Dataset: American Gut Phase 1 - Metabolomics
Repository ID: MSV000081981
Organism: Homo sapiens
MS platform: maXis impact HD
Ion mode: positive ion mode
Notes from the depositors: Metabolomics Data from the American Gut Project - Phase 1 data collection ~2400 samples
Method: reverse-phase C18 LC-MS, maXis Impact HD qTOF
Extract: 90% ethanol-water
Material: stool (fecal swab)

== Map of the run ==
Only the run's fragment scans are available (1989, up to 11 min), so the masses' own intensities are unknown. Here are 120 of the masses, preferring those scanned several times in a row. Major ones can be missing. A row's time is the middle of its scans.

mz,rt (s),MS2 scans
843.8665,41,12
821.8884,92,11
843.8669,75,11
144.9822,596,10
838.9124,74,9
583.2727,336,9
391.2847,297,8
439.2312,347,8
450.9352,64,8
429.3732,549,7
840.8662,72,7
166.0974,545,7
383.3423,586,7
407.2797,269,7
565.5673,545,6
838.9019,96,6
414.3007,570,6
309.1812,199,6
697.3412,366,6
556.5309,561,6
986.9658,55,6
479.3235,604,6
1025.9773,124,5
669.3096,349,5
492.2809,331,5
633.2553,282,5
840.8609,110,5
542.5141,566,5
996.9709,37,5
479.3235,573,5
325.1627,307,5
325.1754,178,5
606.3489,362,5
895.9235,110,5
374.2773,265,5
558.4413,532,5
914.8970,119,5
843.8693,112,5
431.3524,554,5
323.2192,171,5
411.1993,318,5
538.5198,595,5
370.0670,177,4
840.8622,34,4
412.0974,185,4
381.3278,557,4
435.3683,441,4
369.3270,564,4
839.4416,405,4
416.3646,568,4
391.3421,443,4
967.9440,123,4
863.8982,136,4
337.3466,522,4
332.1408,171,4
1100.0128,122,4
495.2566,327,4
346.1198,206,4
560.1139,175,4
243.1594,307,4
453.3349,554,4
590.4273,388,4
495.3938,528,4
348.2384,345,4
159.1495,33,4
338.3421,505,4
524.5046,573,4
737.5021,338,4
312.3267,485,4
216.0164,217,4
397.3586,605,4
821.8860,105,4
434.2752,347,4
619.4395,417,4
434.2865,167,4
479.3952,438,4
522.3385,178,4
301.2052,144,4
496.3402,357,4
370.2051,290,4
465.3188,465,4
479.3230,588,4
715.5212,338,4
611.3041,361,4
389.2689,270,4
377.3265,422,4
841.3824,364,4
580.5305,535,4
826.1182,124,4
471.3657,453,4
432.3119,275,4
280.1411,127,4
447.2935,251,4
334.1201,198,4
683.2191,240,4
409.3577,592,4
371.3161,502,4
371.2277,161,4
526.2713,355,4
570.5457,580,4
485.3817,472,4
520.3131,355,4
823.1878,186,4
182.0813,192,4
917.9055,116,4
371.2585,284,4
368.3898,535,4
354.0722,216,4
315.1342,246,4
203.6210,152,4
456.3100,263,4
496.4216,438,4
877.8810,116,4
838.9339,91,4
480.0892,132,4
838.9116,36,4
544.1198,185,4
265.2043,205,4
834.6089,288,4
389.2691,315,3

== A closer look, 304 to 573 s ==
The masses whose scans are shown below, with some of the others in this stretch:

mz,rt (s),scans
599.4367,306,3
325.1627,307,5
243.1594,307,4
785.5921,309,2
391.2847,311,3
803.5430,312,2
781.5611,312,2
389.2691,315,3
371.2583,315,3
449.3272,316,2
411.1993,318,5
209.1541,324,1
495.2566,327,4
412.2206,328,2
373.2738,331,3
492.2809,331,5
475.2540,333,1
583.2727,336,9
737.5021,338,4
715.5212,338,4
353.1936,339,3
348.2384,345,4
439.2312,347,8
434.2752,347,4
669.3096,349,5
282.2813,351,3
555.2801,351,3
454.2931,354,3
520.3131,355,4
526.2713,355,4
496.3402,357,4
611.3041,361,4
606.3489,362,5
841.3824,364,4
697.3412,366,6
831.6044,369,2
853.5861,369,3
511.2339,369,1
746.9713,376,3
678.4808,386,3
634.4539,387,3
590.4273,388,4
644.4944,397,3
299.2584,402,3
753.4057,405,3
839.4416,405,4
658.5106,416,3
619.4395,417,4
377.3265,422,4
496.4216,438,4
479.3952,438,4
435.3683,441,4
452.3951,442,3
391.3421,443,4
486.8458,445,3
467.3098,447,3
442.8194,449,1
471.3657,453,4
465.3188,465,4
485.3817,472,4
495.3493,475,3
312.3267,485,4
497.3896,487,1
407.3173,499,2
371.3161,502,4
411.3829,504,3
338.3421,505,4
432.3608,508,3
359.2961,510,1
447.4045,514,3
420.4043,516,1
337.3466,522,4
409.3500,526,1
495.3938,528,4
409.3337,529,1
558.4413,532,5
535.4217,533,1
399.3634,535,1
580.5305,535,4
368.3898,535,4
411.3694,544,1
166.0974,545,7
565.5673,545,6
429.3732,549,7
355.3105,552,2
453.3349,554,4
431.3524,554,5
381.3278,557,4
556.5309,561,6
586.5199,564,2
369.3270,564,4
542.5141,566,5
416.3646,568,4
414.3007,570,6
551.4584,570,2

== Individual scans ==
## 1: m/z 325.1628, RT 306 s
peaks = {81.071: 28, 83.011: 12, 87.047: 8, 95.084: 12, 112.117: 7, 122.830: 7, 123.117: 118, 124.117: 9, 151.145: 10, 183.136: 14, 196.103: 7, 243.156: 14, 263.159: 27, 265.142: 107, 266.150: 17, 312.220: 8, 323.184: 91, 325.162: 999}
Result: C15H26NaO6+; most likely C15H26O6 as [M+Na]+. No structure assigned. (p = 0.97).
Peak formulas, by exact mass:
  81.071 C6H9+
  83.011 C2H4NaO2+
  123.117 C9H15+
  183.136 C9H20NaO2+
  243.156 C11H24NaO4+
  265.142 C13H22NaO4+
  325.162 C15H26NaO6+ precursor
Structure candidates for C15H26O6 [M+Na]+, most likely first:
  2,2-bis(acetyloxymethyl)heptyl acetate, CCCCCC(COC(C)=O)(COC(C)=O)COC(C)=O: 0.08
  (3,6-diacetyloxy-2,4-dimethylheptyl) acetate, CC(=O)OCC(C)C(OC(C)=O)C(C)CC(C)OC(C)=O: 0.08
  something else: 0.84

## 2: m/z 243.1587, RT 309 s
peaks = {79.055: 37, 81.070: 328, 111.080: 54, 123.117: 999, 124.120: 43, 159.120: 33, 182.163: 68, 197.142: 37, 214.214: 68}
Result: C13H23O4+; most likely C13H22O4 as [M+H]+. No structure assigned. (p = 0.91).
Peak formulas, by exact mass:
  81.070 C6H9+
  111.080 C7H11O+
  123.117 C9H15+

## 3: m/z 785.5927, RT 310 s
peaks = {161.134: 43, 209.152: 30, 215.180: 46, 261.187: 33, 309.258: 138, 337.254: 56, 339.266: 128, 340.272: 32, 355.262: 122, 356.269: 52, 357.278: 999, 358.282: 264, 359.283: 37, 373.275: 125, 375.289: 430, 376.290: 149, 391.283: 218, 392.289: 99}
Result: The ion is C48H81O8+. (p = 1.00). Class: Steroids and steroid derivatives.
Peak formulas, by exact mass:
  215.180 C16H23+
  309.258 C23H33+
  337.254 C24H33O+
  355.262 C24H35O2+
  357.278 C24H37O2+
  373.275 C24H37O3+
  375.289 C24H39O3+
  391.283 C24H39O4+

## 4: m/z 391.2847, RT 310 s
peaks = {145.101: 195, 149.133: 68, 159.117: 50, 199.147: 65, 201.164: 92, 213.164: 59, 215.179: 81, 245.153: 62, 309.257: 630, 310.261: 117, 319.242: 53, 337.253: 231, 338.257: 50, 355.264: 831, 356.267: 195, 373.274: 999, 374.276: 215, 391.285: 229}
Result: [M+H]+ of 12-Ketolithocholic acid (C24H38O4); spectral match. CC(CCC(=O)O)C1CCC2C3CCC4CC(O)CCC4(C)C3CC(=O)C12C Regioisomers cannot be ruled out by MS2.
Peak formulas, by exact mass:
  145.101 C11H13+
  149.133 C11H17+
  201.164 C15H21+
  213.164 C16H21+
  215.179 C16H23+
  309.257 C23H33+
  319.242 C24H31+
  337.253 C24H33O+
  355.264 C24H35O2+
  373.274 C24H37O3+
  391.285 C24H39O4+ precursor

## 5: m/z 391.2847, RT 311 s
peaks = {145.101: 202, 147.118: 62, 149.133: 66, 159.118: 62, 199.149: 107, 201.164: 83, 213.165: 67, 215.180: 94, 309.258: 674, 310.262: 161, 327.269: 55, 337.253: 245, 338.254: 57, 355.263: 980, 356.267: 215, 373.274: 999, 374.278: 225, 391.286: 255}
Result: [M+H]+, C24H38O4, CC(CCC(=O)O)C1CCC2C3CCC4CC(O)CCC4(C)C3CC(=O)C12C, 12-Ketolithocholic acid [level 2].
Peak formulas, by exact mass:
  145.101 C11H13+
  149.133 C11H17+
  199.149 C15H19+
  201.164 C15H21+
  213.165 C16H21+
  215.180 C16H23+
  309.258 C23H33+
  327.269 C23H35O+
  337.253 C24H33O+
  355.263 C24H35O2+
  373.274 C24H37O3+
  391.286 C24H39O4+ precursor

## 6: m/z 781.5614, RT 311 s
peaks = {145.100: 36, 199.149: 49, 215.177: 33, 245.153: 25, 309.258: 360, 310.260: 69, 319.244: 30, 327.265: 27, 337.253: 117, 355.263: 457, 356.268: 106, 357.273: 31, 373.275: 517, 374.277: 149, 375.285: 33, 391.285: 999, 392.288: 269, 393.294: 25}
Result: Comes out with scan 4, and together they fit one molecule, C24H38O4, as [M+H]+ there and [2M+H]+ here. The ion is then C48H77O8+.
Peak formulas, by exact mass:
  199.149 C15H19+
  309.258 C23H33+
  337.253 C24H33O+
  355.263 C24H35O2+
  373.275 C24H37O3+
  391.285 C24H39O4+

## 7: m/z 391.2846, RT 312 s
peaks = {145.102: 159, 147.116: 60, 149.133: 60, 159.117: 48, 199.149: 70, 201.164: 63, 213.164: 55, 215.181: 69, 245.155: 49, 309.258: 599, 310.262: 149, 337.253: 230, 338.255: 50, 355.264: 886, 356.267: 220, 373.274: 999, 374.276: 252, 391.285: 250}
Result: [M+H]+, C24H38O4, CC(CCC(=O)O)C1CCC2C3CCC4CC(O)CCC4(C)C3CC(=O)C12C, 12-Ketolithocholic acid [level 2].
Peak formulas, by exact mass:
  145.102 C11H13+
  149.133 C11H17+
  201.164 C15H21+
  213.164 C16H21+
  245.155 C16H21O2+
  309.258 C23H33+
  337.253 C24H33O+
  355.264 C24H35O2+
  373.274 C24H37O3+
  391.285 C24H39O4+ precursor

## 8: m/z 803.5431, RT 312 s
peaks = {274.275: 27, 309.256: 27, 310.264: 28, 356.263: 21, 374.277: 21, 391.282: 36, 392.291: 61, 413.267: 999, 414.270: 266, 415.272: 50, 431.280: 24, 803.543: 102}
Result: Comes out with scan 4, and the two masses fit one molecule, C24H38O4, as [M+H]+ there and [2M+Na]+ here. That would make the ion C48H76NaO8+.
Peak formulas, by exact mass:
  413.267 C24H38NaO4+
  803.543 C48H76NaO8+ precursor

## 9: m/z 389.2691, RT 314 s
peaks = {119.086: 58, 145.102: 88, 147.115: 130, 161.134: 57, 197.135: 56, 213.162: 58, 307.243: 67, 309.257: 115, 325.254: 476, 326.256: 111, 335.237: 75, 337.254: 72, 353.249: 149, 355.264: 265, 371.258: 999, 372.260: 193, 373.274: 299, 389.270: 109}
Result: The ion is C24H37O4+. (p = 1.00).
Peak formulas, by exact mass:
  119.086 C9H11+
  145.102 C11H13+
  307.243 C23H31+
  309.257 C23H33+
  325.254 C23H33O+
  335.237 C24H31O+
  353.249 C24H33O2+
  371.258 C24H35O3+
  389.270 C24H37O4+ precursor

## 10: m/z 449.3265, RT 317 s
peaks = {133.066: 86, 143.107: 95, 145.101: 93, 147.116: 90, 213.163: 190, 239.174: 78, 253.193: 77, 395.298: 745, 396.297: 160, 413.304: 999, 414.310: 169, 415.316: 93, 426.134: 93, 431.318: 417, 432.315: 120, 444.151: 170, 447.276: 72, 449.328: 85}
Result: The ion is C27H45O5+. A better scan would help confirm this.

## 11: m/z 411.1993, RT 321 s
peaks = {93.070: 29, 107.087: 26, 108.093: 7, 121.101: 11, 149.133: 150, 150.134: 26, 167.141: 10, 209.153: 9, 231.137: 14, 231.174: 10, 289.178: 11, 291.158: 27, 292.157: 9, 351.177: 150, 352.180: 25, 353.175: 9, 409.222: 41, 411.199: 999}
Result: C19H32NaO8+; most likely C19H32O8 as [M+Na]+. No structure assigned. (p = 0.98). Class: Carboxylic acids and derivatives.
Peak formulas, by exact mass:
  93.070 C7H9+
  121.101 C9H13+
  149.133 C11H17+
  167.141 C9H20NaO+
  209.153 C13H21O2+
  231.137 C13H20NaO2+
  231.174 C16H23O+
  289.178 C16H26NaO3+
  291.158 C15H24NaO4+
  351.177 C17H28NaO6+
  411.199 C19H32NaO8+ precursor

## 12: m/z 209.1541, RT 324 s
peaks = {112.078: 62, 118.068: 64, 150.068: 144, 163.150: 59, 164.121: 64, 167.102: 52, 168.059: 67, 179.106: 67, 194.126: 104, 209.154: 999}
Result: Ion formula probably C13H21O2+. A better scan would help confirm this.

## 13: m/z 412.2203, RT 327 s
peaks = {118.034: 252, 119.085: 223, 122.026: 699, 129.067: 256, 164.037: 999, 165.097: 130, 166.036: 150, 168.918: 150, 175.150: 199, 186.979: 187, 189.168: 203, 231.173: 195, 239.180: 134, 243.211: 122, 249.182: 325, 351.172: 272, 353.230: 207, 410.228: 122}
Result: Low-mass fragments fit 119.085 C9H11+.

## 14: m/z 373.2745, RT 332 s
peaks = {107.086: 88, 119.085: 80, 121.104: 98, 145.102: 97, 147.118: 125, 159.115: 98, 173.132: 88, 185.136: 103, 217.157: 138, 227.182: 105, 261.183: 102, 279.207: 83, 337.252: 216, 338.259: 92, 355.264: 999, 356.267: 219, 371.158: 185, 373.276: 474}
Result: The ion is C24H37O3+. (p = 0.99).
Peak formulas, by exact mass:
  107.086 C8H11+
  173.132 C13H17+
  337.252 C24H33O+
  355.264 C24H35O2+
  373.276 C24H37O3+ precursor

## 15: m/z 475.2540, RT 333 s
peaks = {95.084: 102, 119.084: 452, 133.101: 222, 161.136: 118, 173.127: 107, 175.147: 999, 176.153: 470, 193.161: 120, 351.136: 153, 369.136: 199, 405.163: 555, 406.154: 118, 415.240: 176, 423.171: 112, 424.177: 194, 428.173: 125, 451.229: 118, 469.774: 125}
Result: Low-mass fragments fit 133.101 C10H13+.

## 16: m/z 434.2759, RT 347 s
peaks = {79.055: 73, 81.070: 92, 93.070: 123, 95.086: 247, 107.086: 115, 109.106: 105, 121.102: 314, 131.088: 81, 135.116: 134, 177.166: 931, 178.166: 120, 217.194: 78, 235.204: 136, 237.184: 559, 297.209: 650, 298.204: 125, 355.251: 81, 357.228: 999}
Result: The ion is C21H40NO8+. (p = 1.00). Class: Carboxylic acids and derivatives.
Peak formulas, by exact mass:
  79.055 C6H7+
  81.070 C6H9+
  93.070 C7H9+
  95.086 C7H11+
  107.086 C8H11+
  121.102 C9H13+
  237.184 C15H25O2+
  297.209 C20H27NO+•
  357.228 C19H33O6+

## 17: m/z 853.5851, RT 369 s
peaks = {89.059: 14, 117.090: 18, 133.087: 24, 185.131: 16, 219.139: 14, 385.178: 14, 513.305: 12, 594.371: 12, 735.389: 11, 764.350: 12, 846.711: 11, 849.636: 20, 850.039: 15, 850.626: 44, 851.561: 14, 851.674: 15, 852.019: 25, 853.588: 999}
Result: Ion formula probably C42H86NaO15+. This ion alone may not settle the call.

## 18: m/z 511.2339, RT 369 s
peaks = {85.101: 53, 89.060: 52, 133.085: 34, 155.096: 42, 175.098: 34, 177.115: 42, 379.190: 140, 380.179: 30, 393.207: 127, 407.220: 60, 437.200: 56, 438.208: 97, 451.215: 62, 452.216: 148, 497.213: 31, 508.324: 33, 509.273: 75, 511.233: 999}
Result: Ion formula probably C30H31N4O4+.

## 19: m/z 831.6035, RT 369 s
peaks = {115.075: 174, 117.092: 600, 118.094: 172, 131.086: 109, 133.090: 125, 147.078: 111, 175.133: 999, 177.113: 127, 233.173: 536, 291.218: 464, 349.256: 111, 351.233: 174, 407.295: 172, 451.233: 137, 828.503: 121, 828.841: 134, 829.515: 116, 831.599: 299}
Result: Ion formula probably C42H87O15+. (p = 0.56).
Peak formulas, by exact mass:
  115.075 C6H11O2+
  117.092 C6H13O2+
  131.086 C10H11+
  175.133 C9H19O3+
  177.113 C8H17O4+
  291.218 C15H31O5+
  351.233 C24H31O2+
  407.295 C28H39O2+
  451.233 C24H35O8+
  831.599 C42H87O15+ precursor
Structure candidates for C42H86O15 [M+H]+, most likely first:
  CC(O)COC(C)COC(C)COC(C)COC(C)COC(C)COC(C)COC(C)COC(C)COC(C)COC(C)COC(C)COC(C)COC(C)CO: 0.39
  OCCCOCCCOCCCOCCCOCCCOCCCOCCCOCCCOCCCOCCCOCCCOCCCOCCCOCCCO: 0.09
  something else: 0.52

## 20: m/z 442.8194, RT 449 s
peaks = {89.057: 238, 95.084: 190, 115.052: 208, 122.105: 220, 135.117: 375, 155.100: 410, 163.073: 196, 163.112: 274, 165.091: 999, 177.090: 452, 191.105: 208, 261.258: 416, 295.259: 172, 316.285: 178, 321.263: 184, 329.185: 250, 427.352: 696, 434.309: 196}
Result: Low-mass fragments fit 135.117 C10H15+.

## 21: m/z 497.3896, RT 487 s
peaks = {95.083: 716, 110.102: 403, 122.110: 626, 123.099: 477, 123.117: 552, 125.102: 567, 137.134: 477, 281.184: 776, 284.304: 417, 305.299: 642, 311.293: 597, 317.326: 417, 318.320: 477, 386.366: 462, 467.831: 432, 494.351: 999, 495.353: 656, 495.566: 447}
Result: Mass differences fit C6H12O6 to 317.326. Low-mass fragments fit 123.117 C9H15+.

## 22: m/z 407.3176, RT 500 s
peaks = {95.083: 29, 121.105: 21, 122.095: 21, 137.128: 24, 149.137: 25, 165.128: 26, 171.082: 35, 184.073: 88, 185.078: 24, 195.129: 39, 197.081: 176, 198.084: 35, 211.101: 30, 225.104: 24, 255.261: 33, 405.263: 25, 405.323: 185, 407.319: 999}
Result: Low-mass fragments fit 165.128 C11H17O+.

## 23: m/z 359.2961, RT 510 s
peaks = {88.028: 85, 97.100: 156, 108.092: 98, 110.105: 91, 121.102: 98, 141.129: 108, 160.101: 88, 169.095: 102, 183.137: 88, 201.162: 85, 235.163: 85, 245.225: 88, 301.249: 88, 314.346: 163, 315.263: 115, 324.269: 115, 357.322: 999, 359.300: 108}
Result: Low-mass fragments fit 121.102 C9H13+.

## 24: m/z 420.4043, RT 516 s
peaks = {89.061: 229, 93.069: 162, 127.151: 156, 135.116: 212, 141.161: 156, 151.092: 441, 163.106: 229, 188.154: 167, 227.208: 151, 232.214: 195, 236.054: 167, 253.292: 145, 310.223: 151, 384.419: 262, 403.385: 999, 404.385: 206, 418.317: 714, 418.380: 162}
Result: C24H54NO4+; most likely C24H50O4 as [M+NH4]+. No structure assigned.

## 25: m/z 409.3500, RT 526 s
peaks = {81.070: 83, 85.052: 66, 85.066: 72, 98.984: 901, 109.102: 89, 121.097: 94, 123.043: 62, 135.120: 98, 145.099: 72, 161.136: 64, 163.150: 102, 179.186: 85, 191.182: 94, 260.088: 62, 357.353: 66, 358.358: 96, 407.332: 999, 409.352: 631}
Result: Low-mass fragments fit 121.097 C4H13N2O2+, 109.102 C8H13+, 81.070 C6H9+.

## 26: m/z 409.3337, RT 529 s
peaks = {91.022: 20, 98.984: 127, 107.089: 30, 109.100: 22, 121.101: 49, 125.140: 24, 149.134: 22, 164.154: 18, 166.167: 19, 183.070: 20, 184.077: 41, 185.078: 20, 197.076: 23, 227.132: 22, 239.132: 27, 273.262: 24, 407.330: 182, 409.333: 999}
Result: Low-mass fragments fit 121.101 C9H13+.

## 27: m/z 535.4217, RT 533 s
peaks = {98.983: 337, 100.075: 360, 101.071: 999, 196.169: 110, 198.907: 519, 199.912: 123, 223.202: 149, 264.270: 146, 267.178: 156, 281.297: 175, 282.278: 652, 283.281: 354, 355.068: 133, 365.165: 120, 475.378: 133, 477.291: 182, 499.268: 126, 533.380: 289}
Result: Low-mass fragments fit 101.071 C4H9N2O+.

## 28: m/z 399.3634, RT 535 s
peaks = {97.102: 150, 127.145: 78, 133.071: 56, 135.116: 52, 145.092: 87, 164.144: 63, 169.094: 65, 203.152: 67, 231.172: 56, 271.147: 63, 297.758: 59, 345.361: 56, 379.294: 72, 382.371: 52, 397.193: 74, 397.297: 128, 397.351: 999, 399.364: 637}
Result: Ion formula probably C28H47O+. A better scan would help confirm this.

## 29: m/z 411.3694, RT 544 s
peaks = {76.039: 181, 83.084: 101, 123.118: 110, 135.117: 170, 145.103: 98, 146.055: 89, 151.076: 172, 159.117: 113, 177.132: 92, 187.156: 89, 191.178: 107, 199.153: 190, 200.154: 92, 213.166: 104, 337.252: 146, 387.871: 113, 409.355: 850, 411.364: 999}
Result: Low-mass fragments fit 159.117 C12H15+, 135.117 C10H15+, 76.039 C2H6NO2+. Tentative formulas, best first: C23H47N4O2+ 0.11.

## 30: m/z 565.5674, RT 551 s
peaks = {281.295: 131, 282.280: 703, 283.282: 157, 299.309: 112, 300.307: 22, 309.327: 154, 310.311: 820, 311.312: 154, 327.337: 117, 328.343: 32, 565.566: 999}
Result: Likely N-[2-(hexadecanoylamino)ethyl]octadecanamide, CCCCCCCCCCCCCCCCCC(=O)NCCNC(=O)CCCCCCCCCCCCCCC or a close isomer (C36H72N2O2, [M+H]+). (p = 0.73). Class: Fatty Acyls.
Peak formulas, by exact mass:
  281.295 C18H37N2+
  282.280 C18H36NO+
  309.327 C20H41N2+
  310.311 C20H40NO+
  327.337 C20H43N2O+
  565.566 C36H73N2O2+ precursor

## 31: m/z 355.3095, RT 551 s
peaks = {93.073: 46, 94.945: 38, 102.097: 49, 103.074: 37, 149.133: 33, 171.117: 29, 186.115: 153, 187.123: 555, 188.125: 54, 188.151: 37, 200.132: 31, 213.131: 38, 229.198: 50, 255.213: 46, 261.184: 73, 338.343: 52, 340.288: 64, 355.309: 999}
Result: Low-mass fragments fit 171.117 C13H15+, 149.133 C11H17+. Tentative formulas, best first: C24H39N2+ 0.13.

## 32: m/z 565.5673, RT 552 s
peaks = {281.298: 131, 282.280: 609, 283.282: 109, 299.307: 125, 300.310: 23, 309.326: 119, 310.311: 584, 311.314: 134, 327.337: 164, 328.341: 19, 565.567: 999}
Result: Likely N-[2-(hexadecanoylamino)ethyl]octadecanamide, CCCCCCCCCCCCCCCCCC(=O)NCCNC(=O)CCCCCCCCCCCCCCC or a close isomer (C36H72N2O2, [M+H]+). (p = 0.73). Class: Fatty Acyls.
Peak formulas, by exact mass:
  282.280 C18H36NO+
  299.307 C18H39N2O+
  309.326 C20H41N2+
  310.311 C20H40NO+
  327.337 C20H43N2O+
  565.567 C36H73N2O2+ precursor

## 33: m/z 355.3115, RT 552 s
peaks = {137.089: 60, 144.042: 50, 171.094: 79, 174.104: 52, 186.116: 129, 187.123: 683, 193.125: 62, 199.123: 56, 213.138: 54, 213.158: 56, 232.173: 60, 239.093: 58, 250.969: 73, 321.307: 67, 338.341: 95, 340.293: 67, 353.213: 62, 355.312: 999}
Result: Ion formula probably C24H39N2+. (p = 0.84).
Peak formulas, by exact mass:
  186.116 C12H14N2+•
  187.123 C12H15N2+
  199.123 C13H15N2+
  213.138 C14H17N2+
  355.312 C24H39N2+ precursor

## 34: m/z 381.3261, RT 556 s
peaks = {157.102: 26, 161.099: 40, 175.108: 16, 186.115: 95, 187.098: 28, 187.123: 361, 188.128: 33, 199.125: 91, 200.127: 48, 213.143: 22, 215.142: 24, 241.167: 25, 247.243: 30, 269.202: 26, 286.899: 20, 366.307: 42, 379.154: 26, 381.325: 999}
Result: Low-mass fragments fit 157.102 C12H13+. Tentative formulas, best first: C26H41N2+ 0.12.

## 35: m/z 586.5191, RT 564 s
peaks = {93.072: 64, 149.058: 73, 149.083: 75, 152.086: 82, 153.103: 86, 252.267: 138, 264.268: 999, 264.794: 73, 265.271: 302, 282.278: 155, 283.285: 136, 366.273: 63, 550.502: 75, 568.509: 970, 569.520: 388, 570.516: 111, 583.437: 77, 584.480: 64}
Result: A weak lead: Cer 36:2;O2, C36H69NO3, [M+Na]+. This ion alone may not settle the call. (p = 0.62).
Peak formulas, by exact mass:
  149.058 C7H10NaO2+
  264.268 C18H34N+
  282.278 C18H36NO+
  568.509 C36H67NNaO2+

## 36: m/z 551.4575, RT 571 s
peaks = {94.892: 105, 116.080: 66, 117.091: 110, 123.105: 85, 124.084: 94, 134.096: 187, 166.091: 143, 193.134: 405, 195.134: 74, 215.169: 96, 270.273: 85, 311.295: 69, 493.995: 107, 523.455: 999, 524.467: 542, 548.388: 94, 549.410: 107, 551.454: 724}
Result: Low-mass fragments fit 134.096 C9H12N+.

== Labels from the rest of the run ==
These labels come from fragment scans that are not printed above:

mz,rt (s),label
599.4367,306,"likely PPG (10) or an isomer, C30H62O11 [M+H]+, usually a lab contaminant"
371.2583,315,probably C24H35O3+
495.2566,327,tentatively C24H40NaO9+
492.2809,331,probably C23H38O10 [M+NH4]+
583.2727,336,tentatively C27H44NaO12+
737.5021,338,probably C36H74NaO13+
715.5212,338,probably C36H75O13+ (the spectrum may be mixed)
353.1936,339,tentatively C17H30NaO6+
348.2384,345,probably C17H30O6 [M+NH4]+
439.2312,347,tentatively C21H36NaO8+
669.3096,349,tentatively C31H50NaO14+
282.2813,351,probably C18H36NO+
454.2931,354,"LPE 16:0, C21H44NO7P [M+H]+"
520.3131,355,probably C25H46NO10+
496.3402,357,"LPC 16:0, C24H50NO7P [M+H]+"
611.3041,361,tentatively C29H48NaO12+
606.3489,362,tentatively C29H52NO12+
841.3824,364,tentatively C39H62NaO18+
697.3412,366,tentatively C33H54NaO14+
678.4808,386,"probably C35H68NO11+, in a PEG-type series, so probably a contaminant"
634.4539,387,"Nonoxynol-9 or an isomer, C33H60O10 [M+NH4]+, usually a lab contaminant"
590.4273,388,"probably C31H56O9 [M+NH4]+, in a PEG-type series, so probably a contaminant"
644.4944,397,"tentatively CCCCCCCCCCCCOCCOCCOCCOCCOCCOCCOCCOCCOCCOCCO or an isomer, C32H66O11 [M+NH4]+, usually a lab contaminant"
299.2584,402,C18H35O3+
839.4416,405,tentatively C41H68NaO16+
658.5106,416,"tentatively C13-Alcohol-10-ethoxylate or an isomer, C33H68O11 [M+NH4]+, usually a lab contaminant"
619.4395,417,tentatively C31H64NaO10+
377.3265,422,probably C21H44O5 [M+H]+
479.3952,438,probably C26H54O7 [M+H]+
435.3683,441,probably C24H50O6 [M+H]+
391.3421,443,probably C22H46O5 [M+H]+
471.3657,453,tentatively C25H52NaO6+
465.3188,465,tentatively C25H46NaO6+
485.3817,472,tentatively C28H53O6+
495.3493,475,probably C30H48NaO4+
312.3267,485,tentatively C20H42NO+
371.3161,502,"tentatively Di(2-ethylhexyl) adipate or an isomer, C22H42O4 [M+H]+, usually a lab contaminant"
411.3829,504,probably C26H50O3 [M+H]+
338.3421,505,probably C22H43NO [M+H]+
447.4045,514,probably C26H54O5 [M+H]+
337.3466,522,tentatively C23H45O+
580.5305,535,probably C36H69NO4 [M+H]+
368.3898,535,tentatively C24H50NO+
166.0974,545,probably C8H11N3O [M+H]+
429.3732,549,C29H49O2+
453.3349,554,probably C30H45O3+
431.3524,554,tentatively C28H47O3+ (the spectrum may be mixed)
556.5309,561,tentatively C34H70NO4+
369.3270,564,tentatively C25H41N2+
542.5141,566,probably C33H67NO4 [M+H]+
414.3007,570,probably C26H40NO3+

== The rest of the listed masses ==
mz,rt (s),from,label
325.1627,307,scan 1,probably C15H26O6 [M+Na]+
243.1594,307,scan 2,probably C13H22O4 [M+H]+
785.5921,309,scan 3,C48H81O8+
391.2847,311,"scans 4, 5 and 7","putatively 12-Ketolithocholic acid, C24H38O4 [M+H]+"
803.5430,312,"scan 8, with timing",probably [2M+Na]+ of the molecule that gives 391.2847 (putatively 12-Ketolithocholic acid)
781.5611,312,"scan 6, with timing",probably [2M+H]+ of the molecule that gives 391.2847 (putatively 12-Ketolithocholic acid)
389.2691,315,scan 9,C24H37O4+
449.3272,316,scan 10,probably C27H45O5+
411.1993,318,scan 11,probably C19H32O8 [M+Na]+
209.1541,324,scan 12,tentatively C13H21O2+
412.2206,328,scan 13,unknown
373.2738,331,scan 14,C24H37O3+
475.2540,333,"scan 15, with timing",probably [M+H]+ of the molecule that gives 492.2809 (C23H38O10)
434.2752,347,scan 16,C21H40NO8+
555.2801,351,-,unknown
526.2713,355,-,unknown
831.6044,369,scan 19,tentatively C42H87O15+
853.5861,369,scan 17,tentatively C42H86NaO15+
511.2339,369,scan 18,tentatively C30H31N4O4+
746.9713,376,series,"likely a PEG-type polymer or detergent, one of a series with steps of C2H4O"
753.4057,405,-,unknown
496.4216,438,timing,probably [M+NH4]+ of the molecule that gives 479.3952 (C26H54O7)
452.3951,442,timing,probably [M+NH4]+ of the molecule that gives 435.3683 (C24H50O6)
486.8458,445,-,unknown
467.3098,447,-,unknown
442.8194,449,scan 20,unknown
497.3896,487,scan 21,unknown
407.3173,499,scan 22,unknown
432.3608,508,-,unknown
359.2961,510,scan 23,unknown
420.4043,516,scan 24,probably C24H50O4 [M+NH4]+
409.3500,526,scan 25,unknown
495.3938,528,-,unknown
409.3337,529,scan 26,unknown
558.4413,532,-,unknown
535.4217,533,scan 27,unknown
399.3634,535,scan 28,tentatively C28H47O+
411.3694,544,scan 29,unknown
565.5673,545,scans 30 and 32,"likely N-[2-(hexadecanoylamino)ethyl]octadecanamide or an isomer, C36H72N2O2 [M+H]+, usually a lab contaminant"
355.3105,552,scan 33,tentatively C24H39N2+
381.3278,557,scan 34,unknown
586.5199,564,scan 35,"tentatively Cer 36:2;O2, C36H69NO3 [M+Na]+"
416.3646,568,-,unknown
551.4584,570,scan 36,unknown

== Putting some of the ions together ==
- At 311 s, 3 masses probably come from one molecule, putatively 12-Ketolithocholic acid (C24H38O4): 391.2847 [M+H]+, 781.5611 [2M+H]+ and 803.5430 [2M+Na]+.
- At 331 s, 2 masses probably come from one molecule, C23H38O10: 492.2809 [M+NH4]+ and 475.2540 [M+H]+.
- At 438 s, 2 masses probably come from one molecule, C26H54O7: 479.3952 [M+H]+ and 496.4216 [M+NH4]+.
- At 441 s, 2 masses probably come from one molecule, C24H50O6: 435.3683 [M+H]+ and 452.3951 [M+NH4]+.